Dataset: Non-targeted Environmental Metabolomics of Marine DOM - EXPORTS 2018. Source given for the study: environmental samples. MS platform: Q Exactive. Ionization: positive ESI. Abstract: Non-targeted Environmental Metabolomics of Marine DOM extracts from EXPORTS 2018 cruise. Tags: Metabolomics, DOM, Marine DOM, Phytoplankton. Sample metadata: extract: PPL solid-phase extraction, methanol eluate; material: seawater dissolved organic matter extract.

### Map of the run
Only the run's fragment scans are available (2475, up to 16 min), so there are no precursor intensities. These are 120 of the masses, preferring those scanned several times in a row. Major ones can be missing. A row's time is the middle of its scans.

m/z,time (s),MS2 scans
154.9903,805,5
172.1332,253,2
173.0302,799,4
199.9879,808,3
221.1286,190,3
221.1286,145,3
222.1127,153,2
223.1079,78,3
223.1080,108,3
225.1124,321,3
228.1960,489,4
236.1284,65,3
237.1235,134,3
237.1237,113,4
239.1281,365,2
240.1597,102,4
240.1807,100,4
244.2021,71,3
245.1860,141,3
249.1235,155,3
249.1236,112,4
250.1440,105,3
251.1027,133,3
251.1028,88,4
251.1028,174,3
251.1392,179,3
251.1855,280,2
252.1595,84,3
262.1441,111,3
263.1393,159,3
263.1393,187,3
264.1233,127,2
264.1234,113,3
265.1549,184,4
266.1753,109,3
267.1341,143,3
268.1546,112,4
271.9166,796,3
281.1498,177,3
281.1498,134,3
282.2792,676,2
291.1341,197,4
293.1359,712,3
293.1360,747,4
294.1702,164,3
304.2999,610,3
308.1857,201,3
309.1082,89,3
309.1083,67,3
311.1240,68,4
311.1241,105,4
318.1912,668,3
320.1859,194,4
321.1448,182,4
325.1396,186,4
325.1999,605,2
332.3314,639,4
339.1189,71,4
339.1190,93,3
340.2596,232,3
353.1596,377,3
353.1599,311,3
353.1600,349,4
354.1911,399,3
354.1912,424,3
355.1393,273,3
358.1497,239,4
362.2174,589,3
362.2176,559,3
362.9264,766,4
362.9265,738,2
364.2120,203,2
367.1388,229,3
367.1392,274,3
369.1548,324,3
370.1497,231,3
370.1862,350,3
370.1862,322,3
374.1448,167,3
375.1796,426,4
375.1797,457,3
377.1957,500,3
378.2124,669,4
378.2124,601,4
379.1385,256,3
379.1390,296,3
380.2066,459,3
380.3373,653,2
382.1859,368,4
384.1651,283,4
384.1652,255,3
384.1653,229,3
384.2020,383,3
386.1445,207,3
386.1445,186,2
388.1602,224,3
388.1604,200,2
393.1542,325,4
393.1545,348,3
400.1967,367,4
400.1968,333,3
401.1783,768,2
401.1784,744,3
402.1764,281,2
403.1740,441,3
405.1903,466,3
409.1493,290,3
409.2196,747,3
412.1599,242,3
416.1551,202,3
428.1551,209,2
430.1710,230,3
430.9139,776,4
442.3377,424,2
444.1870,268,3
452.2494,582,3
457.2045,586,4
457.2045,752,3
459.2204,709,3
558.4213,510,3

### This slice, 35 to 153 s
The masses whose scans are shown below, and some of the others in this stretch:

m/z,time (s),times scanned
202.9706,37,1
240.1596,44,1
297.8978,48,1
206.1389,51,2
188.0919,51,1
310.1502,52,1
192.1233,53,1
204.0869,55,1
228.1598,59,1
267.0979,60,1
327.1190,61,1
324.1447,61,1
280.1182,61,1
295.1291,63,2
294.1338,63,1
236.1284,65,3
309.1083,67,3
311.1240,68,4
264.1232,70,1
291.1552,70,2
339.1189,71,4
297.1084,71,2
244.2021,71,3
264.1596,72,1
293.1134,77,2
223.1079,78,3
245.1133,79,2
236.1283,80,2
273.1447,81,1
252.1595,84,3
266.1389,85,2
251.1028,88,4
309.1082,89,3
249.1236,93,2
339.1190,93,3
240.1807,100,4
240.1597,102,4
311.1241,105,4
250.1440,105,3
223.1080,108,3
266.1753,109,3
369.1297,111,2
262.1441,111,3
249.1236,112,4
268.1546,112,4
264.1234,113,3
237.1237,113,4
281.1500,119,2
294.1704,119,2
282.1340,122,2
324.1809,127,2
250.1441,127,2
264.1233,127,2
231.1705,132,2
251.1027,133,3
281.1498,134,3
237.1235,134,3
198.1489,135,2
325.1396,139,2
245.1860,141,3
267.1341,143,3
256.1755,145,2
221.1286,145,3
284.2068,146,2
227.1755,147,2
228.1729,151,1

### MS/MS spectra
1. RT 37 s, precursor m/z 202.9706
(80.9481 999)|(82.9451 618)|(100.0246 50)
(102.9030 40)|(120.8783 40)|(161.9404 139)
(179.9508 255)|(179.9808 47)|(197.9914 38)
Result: Likely inorganic or metal-containing ion. Estimated probability 0.80.

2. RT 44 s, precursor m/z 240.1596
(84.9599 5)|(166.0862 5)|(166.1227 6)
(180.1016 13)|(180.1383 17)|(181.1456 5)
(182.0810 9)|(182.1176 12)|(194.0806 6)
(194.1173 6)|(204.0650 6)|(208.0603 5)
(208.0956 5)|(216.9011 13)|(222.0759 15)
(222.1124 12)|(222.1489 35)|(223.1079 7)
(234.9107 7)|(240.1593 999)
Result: Assigned ions: 222.1489 C13H20NO2+, 182.1176 C10H16NO2+, 180.1383 C11H18NO+, 180.1016 C10H14NO2+. Ion formula C13H22NO3+; adduct and structure open. Estimated probability 0.96.
Ranked candidates for C13H21NO3 [M+H]+:
- isoetharine, CCC(NC(C)C)C(O)c1ccc(O)c(O)c1 (0.25)
- not listed (0.75)

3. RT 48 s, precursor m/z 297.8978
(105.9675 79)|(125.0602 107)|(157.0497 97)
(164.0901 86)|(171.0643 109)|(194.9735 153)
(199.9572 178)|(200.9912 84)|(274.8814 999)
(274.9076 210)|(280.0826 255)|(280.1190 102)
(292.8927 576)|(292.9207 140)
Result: Likely inorganic or metal-containing ion. Estimated probability 0.80.

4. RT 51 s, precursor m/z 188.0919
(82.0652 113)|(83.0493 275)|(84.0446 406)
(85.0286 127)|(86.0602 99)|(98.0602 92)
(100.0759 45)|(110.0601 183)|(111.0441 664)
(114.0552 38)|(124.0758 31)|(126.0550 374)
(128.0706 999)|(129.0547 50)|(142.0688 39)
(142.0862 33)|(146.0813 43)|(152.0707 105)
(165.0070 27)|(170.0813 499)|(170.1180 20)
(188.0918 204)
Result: Ion formula C8H14NO4+; adduct and structure open. Estimated probability 1.00. Likely class: Organooxygen compounds.

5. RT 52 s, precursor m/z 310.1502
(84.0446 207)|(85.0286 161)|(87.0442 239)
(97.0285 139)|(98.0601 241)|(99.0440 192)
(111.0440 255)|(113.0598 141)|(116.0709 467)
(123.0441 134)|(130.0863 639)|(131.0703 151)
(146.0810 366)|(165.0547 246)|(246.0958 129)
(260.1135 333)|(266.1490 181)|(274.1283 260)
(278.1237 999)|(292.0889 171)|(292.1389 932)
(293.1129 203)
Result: Fragments: 292.1389 C12H22NO7+, 278.1237 C11H20NO7+, 260.1135 C11H18NO6+, 146.0810 C6H12NO3+, 130.0863 C6H12NO2+, 116.0709 C5H10NO2+. Ion formula C12H24NO8+; adduct and structure open. Estimated probability 0.97.

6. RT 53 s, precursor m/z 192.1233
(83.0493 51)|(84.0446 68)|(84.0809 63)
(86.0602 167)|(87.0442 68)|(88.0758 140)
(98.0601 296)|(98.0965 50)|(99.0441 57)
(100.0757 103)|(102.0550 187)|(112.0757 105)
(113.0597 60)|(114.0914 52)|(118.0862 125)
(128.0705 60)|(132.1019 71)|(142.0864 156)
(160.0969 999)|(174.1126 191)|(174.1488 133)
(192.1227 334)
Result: Fragments: 174.1126 C8H16NO3+, 160.0969 C7H14NO3+, 142.0864 C7H12NO2+, 102.0550 C4H8NO2+, 98.0601 C5H8NO+, 86.0602 C4H8NO+. Ion formula C8H18NO4+; adduct and structure open. Estimated probability 1.00.

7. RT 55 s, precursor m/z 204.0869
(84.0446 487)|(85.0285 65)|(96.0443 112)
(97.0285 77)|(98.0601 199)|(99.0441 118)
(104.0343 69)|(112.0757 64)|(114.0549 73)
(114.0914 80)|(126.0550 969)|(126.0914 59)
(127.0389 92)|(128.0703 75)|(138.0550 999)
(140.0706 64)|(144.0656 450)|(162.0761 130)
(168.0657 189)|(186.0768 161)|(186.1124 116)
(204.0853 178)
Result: Fragment formulas: 144.0656 C6H10NO3+, 138.0550 C7H8NO2+, 126.0550 C6H8NO2+, 84.0446 C4H6NO+. Ion formula C8H14NO5+; adduct and structure open. May be an in-source fragment. Estimated probability 1.00.

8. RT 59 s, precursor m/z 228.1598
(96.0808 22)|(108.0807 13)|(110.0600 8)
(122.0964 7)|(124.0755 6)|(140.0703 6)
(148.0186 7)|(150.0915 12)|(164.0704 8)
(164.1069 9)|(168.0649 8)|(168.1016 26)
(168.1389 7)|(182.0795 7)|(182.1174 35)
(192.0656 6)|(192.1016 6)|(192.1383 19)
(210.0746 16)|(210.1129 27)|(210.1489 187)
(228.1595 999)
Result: Assigned ions: 210.1489 C12H20NO2+, 182.1174 C10H16NO2+, 168.1016 C9H14NO2+. Ion formula C12H22NO3+; adduct and structure open. Estimated probability 0.98.

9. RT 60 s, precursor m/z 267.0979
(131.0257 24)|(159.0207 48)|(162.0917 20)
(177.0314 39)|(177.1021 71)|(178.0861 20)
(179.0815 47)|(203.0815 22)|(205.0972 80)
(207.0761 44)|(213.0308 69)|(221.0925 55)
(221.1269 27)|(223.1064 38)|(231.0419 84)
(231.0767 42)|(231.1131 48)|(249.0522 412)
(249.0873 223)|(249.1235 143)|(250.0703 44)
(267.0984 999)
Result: Ion formula probably C12H15N2O5+. This spectrum alone may not be enough to confirm it.

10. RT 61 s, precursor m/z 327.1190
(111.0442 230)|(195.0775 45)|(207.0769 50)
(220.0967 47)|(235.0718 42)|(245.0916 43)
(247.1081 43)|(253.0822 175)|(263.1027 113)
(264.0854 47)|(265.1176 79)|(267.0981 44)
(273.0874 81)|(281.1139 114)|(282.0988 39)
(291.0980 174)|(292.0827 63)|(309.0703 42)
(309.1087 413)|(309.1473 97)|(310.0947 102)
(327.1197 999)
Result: Peaks explained: 309.1087 C14H17N2O6+, 291.0980 C14H15N2O5+, 281.1139 C13H17N2O5+, 263.1027 C13H15N2O4+, 253.0822 C11H13N2O5+, 111.0442 C6H7O2+. Ion C14H19N2O7+, likely [M+H]+ of C14H18N2O7; structure open. Estimated probability 0.76.

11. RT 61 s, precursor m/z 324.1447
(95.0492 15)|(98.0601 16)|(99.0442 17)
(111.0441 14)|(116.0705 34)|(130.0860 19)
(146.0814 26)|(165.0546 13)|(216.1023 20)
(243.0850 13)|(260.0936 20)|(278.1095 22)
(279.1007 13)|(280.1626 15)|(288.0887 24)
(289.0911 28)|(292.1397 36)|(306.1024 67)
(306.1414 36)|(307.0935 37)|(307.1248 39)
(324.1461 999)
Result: Small ions: 146.0814 C6H12NO3+, 130.0860 C6H12NO2+, 116.0705 C5H10NO2+, 99.0442 C5H7O2+, 98.0601 C5H8NO+.

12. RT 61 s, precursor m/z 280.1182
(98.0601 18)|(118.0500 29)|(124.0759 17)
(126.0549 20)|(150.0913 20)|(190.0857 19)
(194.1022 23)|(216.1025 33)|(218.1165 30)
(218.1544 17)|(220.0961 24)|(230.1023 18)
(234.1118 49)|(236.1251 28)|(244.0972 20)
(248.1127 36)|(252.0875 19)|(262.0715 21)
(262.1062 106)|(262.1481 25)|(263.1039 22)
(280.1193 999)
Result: Ion formula probably C14H18NO5+. This scan alone may not settle the call. Estimated probability 0.80.
Ranked candidates:
- O=C(O)C1C2C=CC3(CN(CC4CCCO4)C(=O)C13)O2 as [M+H]+ (0.08)
- COc1ccc(C=NC2C(O)OC(CO)C(O)C2O)cc1 as [M+H-H2O]+ (0.05)
- CCOc1cc(CO)cc2c1OCC(=O)N2CC(C)=O as [M+H]+ (0.04)
- not listed (0.83)

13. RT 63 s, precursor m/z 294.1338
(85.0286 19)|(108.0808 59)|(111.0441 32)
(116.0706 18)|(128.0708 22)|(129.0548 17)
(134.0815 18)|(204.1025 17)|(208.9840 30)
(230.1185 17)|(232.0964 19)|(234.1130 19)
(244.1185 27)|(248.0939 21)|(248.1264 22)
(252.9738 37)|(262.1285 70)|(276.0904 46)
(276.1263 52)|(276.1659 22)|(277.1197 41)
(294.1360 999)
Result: Losses from the precursor: C2H4O2 to 234.1130, CH2O2 + H2O to 230.1185. Small ions: 128.0708 C6H10NO2+, 116.0706 C5H10NO2+, 111.0441 C6H7O2+, 108.0808 C7H10N+, 85.0286 C4H5O2+.

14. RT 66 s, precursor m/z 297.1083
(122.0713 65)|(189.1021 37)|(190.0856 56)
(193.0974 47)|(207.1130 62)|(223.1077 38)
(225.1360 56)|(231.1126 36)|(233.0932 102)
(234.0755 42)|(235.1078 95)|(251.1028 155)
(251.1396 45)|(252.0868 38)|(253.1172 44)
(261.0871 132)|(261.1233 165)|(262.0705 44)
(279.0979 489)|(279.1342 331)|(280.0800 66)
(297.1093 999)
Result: Ion formula C13H17N2O6+; adduct and structure open. Estimated probability 1.00.

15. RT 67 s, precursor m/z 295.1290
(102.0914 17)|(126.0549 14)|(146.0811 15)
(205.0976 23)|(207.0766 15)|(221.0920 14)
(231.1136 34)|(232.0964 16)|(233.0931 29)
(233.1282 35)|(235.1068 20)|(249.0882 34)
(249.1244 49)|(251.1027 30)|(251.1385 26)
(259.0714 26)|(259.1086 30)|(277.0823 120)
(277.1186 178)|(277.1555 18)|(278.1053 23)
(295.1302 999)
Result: Ion formula C14H19N2O5+; adduct and structure open. Estimated probability 1.00.

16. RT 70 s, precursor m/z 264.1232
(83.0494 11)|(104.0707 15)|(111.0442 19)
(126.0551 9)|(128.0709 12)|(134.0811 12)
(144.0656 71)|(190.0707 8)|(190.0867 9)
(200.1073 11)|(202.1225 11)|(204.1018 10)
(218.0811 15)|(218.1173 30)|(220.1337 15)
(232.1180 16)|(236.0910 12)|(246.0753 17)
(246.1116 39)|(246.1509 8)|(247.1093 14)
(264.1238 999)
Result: Ion formula C14H18NO4+; adduct and structure open. Estimated probability 1.00.

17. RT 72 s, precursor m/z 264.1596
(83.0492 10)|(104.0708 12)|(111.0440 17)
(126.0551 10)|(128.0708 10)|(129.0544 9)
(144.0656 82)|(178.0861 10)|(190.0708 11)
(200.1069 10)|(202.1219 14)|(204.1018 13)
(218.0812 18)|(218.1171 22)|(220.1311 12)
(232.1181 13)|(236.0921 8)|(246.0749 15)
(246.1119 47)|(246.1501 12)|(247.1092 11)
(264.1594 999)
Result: Fragments: 218.1171 C13H16NO2+, 144.0656 C6H10NO3+. Ion formula C15H22NO3+; adduct and structure open. Estimated probability 0.91.

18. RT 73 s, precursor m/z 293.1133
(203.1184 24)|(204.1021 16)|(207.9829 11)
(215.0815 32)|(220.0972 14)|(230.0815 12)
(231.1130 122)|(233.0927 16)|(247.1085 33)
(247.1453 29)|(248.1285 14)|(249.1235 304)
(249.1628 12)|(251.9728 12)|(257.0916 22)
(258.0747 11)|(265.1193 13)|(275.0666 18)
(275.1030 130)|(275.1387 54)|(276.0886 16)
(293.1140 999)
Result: Fragments: 275.1030 C14H15N2O4+, 249.1235 C13H17N2O3+. Ion formula C14H17N2O5+; adduct and structure open. Estimated probability 1.00.

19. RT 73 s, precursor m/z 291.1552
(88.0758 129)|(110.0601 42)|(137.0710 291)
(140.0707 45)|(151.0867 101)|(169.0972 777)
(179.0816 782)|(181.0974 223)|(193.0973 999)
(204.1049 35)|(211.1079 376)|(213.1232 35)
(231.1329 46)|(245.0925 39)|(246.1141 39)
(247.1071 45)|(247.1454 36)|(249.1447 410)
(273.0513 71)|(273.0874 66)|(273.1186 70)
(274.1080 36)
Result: Peaks explained: 249.1447 C10H21N2O5+, 193.0973 C10H13N2O2+, 179.0816 C9H11N2O2+, 169.0972 C8H13N2O2+. Ion C12H23N2O6+, likely [M+H]+ of C12H22N2O6; structure open. Estimated probability 0.96.

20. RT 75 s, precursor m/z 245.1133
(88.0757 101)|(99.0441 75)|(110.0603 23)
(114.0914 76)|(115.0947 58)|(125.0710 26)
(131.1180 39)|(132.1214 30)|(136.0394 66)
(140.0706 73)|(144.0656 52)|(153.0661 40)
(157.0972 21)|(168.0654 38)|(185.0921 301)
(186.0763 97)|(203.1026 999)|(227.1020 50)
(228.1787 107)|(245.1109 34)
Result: Assigned ions: 203.1026 C8H15N2O4+, 185.0921 C8H13N2O3+, 88.0757 C4H10NO+. Ion formula C10H17N2O5+; adduct and structure open. Estimated probability 1.00. Likely class: Carboxylic acids and derivatives.

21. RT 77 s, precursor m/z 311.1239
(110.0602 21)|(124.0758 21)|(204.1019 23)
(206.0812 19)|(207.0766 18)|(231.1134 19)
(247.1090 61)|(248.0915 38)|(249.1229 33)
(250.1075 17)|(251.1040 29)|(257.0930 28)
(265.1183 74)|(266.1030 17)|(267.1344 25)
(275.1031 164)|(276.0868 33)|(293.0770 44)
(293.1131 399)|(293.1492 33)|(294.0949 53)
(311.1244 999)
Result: Fragment formulas: 293.1131 C14H17N2O5+, 275.1031 C14H15N2O4+, 265.1183 C13H17N2O4+. Ion C14H19N2O6+, likely [M+H]+ of C14H18N2O6; structure open. Estimated probability 0.88.

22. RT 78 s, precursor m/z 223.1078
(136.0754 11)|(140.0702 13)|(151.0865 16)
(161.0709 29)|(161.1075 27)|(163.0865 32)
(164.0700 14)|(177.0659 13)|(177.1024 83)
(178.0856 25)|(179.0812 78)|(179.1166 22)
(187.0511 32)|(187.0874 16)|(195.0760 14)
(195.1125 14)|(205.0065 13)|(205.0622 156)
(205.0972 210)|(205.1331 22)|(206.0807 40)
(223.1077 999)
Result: Fragments: 205.0972 C11H13N2O2+, 179.0812 C9H11N2O2+, 177.1024 C10H13N2O+. Ion formula C11H15N2O3+; adduct and structure open. Estimated probability 1.00.

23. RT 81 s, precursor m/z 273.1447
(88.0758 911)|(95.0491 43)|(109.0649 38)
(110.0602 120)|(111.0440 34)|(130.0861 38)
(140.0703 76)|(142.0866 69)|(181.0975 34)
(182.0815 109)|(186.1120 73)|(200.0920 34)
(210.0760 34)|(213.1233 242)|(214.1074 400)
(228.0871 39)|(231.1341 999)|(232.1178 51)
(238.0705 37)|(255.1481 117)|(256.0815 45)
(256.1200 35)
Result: Peaks explained: 231.1341 C10H19N2O4+, 88.0758 C4H10NO+. Ion formula C12H21N2O5+; adduct and structure open. Estimated probability 0.99.

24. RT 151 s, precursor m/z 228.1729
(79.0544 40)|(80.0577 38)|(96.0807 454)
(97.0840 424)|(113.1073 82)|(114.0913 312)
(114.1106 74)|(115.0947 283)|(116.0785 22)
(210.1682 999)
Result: Small ions: 96.0807 C6H10N+.

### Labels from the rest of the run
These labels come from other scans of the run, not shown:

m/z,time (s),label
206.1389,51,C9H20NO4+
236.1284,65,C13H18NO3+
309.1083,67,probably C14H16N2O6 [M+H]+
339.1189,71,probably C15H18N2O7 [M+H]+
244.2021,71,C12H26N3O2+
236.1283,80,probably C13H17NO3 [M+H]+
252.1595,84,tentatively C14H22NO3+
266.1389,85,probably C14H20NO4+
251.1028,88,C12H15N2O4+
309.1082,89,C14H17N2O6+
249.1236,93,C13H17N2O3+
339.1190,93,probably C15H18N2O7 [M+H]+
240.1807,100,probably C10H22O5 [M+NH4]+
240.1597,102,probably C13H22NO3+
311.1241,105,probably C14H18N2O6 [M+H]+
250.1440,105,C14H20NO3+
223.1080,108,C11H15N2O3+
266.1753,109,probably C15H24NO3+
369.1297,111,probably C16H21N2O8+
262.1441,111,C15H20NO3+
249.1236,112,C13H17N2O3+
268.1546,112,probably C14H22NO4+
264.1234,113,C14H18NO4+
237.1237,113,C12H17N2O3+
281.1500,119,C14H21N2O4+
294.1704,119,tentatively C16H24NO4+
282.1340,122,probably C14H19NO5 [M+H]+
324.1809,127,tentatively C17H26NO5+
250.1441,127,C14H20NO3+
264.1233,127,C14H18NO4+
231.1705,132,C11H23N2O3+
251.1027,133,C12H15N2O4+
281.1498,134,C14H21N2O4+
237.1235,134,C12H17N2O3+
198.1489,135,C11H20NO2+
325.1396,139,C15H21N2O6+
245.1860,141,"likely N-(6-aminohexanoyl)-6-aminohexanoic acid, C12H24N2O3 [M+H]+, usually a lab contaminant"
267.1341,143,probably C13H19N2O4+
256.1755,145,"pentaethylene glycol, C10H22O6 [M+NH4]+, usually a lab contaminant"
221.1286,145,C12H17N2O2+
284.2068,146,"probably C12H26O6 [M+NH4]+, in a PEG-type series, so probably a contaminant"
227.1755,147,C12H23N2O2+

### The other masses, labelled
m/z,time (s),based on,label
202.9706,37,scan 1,probably an inorganic or metal-containing ion
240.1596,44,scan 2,C13H22NO3+
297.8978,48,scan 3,probably an inorganic or metal-containing ion
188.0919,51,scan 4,C8H14NO4+
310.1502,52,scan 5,C12H24NO8+
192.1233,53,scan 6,C8H18NO4+
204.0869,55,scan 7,C8H14NO5+
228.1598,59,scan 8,C12H22NO3+
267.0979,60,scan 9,tentatively C12H15N2O5+
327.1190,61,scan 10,probably C14H18N2O7 [M+H]+
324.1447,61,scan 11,unknown
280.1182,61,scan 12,tentatively C14H18NO5+
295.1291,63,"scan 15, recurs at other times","C14H19N2O5+ (perhaps background, or a peak's tail)"
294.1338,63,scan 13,unknown
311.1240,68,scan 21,probably C14H18N2O6 [M+H]+
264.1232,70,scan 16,C14H18NO4+
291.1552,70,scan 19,probably C12H22N2O6 [M+H]+
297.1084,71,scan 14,C13H17N2O6+
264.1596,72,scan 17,C15H22NO3+
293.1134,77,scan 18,C14H17N2O5+
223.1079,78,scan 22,C11H15N2O3+
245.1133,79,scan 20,C10H17N2O5+
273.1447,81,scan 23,C12H21N2O5+
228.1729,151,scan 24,unknown